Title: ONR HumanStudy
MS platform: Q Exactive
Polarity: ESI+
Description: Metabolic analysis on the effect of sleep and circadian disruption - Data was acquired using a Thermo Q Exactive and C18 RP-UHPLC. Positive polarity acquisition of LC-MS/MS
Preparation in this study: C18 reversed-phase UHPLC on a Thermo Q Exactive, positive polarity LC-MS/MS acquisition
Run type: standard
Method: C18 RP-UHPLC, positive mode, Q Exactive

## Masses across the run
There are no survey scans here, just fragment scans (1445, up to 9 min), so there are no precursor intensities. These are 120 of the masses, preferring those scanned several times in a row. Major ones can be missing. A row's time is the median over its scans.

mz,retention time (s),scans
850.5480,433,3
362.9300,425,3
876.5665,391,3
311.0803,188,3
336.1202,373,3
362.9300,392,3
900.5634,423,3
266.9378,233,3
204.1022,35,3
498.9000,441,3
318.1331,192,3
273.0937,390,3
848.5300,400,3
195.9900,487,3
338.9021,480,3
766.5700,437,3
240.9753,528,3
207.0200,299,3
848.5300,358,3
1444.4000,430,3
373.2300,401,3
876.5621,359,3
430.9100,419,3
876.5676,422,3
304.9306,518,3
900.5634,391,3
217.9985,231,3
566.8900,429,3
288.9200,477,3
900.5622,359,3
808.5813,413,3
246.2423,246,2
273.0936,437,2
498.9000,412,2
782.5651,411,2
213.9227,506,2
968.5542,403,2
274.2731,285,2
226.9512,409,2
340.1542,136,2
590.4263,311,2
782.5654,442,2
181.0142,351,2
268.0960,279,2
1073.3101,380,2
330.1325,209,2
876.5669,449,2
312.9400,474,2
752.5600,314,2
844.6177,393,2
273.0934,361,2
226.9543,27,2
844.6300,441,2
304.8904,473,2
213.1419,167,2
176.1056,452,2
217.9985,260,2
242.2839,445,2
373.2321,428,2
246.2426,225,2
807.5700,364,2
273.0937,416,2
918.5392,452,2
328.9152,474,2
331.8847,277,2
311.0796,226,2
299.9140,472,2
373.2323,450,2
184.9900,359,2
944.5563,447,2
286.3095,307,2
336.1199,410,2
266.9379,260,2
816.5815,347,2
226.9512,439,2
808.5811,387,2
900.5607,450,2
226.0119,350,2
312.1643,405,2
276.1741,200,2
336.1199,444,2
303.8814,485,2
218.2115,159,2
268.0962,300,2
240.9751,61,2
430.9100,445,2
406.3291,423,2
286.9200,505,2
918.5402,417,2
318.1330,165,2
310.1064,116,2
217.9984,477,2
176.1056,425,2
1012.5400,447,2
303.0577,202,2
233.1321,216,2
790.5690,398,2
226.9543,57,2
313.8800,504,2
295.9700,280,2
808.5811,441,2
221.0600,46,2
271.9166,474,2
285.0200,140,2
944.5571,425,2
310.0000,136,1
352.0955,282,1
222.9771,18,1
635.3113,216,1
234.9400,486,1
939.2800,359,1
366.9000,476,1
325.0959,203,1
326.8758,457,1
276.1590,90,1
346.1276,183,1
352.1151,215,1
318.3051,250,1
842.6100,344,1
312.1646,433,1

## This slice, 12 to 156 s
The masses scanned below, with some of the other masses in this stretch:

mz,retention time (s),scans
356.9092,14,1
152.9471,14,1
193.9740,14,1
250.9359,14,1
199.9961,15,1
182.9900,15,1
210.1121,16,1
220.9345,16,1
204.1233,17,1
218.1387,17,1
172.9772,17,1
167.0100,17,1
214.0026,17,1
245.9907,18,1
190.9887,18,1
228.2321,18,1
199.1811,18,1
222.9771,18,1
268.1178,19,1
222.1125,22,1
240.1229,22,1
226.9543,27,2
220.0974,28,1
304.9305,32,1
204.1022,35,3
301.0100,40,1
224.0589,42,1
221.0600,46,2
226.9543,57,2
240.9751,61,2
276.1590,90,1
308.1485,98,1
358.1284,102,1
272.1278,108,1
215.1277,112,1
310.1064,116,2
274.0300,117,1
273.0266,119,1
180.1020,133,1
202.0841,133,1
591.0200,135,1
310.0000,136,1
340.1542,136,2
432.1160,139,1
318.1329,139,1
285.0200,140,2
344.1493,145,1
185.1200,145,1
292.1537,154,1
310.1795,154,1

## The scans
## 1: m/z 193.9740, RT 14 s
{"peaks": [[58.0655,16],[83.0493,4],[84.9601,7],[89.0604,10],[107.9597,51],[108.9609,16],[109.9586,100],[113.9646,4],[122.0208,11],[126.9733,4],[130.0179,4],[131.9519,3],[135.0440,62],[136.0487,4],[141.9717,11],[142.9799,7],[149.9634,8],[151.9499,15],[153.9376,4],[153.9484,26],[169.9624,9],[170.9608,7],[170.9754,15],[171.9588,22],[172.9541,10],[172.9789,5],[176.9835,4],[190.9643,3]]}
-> Reads as inorganic or metal-containing ion.

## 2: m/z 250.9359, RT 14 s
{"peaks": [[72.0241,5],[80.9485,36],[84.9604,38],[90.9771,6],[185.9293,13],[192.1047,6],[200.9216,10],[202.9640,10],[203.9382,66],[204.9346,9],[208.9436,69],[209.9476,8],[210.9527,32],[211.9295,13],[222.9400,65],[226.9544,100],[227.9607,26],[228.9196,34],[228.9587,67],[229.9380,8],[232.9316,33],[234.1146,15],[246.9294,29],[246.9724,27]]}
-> Reads as inorganic or metal-containing ion.

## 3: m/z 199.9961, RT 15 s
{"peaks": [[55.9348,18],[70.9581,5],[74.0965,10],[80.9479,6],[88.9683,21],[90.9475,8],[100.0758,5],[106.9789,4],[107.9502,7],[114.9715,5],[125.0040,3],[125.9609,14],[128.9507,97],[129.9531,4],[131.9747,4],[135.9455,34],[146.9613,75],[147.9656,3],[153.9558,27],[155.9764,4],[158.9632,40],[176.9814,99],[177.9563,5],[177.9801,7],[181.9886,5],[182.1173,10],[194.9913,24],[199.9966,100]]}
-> Reads as inorganic or metal-containing ion.

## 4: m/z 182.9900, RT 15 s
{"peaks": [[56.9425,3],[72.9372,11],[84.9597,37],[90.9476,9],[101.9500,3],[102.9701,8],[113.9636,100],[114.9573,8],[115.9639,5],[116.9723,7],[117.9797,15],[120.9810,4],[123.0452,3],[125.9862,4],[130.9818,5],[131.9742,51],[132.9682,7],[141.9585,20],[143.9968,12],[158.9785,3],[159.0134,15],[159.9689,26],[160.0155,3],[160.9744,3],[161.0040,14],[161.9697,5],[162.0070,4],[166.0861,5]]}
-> Reads as inorganic or metal-containing ion.

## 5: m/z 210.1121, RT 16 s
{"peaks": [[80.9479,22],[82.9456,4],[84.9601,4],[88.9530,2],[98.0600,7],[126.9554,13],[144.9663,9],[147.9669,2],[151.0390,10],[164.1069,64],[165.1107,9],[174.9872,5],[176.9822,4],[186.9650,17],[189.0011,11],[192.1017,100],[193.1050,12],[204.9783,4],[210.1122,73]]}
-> Likely formula C11H15NO3 ([M+H]+, ion C11H16NO3+).
Peak formulas, by exact mass: 98.0600 C5H8NO+; 151.0390 C8H7O3+; 164.1069 C10H14NO+; 192.1017 C11H14NO2+; 210.1122 C11H16NO3+ (precursor)

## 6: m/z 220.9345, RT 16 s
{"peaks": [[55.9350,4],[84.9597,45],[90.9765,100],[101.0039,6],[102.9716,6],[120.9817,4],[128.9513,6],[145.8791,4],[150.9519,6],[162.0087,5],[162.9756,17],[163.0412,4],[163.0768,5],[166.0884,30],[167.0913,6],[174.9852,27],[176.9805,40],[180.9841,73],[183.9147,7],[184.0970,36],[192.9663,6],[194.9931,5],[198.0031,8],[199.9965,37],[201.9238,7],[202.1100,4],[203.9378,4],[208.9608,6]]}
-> Reads as inorganic or metal-containing ion.

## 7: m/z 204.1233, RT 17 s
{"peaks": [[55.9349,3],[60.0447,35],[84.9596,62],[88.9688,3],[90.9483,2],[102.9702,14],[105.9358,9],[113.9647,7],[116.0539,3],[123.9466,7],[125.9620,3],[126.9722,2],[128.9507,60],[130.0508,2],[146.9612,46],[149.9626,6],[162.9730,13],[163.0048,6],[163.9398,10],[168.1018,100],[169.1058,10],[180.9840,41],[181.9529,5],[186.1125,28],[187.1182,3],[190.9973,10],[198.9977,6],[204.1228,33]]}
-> Ion formula probably C9H18NO4+. Much of the strong signal is not assigned to this ion.

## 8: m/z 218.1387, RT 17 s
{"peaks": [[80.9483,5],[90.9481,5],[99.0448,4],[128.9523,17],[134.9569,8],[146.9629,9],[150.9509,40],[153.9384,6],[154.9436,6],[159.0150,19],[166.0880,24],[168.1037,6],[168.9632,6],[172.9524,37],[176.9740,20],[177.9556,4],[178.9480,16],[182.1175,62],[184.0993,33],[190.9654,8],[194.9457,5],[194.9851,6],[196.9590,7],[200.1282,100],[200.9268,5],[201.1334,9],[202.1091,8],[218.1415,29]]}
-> Ion formula C10H20NO4+; adduct and structure open. This scan alone may not settle the call.

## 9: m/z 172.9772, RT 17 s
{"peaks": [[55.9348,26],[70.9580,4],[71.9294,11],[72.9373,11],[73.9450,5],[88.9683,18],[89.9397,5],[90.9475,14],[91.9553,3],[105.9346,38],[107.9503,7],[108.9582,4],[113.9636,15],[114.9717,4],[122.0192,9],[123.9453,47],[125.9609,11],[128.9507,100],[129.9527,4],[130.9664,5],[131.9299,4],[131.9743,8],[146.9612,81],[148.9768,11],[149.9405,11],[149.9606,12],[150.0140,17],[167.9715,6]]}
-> Reads as inorganic or metal-containing ion.

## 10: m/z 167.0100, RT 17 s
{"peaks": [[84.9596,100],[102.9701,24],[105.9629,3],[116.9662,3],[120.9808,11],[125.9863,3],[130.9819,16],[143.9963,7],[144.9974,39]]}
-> Reads as inorganic or metal-containing ion.

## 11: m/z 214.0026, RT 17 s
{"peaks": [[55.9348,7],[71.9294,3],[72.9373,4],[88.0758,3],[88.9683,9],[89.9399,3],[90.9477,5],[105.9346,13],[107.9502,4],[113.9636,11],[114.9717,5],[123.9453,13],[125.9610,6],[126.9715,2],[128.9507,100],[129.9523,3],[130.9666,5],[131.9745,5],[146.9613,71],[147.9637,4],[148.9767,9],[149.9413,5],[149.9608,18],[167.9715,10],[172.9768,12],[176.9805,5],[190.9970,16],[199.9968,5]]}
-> Reads as inorganic or metal-containing ion.

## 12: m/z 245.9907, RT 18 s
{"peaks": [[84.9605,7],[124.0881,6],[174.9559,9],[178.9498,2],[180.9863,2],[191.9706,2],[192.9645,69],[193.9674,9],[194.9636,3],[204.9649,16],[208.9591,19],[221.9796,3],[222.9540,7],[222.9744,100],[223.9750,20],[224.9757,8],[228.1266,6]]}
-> Reads as inorganic or metal-containing ion.

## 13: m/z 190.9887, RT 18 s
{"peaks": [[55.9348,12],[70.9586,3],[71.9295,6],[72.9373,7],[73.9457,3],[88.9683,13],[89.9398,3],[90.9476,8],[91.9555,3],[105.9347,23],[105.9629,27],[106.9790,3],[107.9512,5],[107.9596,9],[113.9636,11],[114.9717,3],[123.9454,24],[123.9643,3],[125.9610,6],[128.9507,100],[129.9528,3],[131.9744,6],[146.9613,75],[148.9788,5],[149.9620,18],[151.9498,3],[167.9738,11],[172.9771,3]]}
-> Reads as inorganic or metal-containing ion.

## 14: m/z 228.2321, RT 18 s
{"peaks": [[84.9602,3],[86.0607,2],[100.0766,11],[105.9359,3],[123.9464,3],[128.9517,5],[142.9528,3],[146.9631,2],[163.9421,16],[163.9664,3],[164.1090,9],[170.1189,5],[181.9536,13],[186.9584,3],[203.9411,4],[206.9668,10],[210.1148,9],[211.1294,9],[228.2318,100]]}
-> Ion formula probably C14H30NO+. The call may need more than this one scan.

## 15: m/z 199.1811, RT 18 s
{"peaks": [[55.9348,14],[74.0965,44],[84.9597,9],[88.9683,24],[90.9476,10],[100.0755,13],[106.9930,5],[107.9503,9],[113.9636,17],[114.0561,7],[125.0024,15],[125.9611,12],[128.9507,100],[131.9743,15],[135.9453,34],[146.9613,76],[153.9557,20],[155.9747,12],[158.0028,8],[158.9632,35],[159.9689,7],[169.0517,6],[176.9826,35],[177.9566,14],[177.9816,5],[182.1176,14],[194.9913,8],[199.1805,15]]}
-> Likely formula C11H22N2O ([M+H]+, ion C11H23N2O+). Much of the strong signal is not assigned to this ion.

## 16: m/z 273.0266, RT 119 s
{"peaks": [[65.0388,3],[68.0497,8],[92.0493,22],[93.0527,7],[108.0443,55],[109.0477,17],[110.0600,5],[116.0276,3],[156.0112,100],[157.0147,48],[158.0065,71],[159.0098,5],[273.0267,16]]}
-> No confident match or formula.

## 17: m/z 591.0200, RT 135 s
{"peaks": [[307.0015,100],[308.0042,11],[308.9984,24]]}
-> Tentative formulas, best first: C19H15N2O20+, score 0.12.

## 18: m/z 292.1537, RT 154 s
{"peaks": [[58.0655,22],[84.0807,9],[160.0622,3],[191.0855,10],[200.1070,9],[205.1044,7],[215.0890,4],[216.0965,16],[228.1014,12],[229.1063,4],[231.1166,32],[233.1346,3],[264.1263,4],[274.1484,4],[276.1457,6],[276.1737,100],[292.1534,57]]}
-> Ion formula probably C16H22NO4+. This scan alone may not settle the call. Much of the strong signal is not assigned to this ion.

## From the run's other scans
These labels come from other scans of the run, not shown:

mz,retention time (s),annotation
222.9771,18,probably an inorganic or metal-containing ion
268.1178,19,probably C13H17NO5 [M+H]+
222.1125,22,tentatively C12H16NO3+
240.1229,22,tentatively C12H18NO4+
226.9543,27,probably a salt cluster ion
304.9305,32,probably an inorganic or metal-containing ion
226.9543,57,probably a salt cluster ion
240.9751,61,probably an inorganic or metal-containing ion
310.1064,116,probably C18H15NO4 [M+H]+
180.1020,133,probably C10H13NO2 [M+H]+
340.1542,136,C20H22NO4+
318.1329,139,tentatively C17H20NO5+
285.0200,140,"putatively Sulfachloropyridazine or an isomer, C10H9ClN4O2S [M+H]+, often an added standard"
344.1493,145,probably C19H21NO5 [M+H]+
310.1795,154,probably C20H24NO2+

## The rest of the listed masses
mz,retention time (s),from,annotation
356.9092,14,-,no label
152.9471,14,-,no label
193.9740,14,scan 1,probably an inorganic or metal-containing ion
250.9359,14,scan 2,probably an inorganic or metal-containing ion
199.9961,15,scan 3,probably an inorganic or metal-containing ion
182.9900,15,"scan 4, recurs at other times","probably an inorganic or metal-containing ion (perhaps background, or a peak's tail)"
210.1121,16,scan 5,probably C11H15NO3 [M+H]+
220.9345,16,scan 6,probably an inorganic or metal-containing ion
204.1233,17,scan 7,tentatively C9H18NO4+ (the spectrum may be mixed)
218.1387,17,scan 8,probably C10H20NO4+
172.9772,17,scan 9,probably an inorganic or metal-containing ion
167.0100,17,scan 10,probably an inorganic or metal-containing ion
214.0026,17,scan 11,probably an inorganic or metal-containing ion
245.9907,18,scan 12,probably an inorganic or metal-containing ion
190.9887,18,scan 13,probably an inorganic or metal-containing ion
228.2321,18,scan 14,tentatively C14H30NO+
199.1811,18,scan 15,probably C11H22N2O [M+H]+ (the spectrum may be mixed)
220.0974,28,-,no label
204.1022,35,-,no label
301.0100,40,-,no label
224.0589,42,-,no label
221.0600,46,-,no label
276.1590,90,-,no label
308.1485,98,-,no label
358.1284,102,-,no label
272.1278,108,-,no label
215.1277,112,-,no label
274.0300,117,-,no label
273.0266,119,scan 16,no label
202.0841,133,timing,probably [M+Na]+ of the molecule that gives 180.1020 (C10H13NO2)
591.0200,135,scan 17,no label
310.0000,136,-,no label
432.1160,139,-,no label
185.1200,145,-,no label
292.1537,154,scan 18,tentatively C16H22NO4+ (the spectrum may be mixed)

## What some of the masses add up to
- At 133 s, 2 masses probably come from one molecule, C10H13NO2: 180.1020 [M+H]+ and 202.0841 [M+Na]+.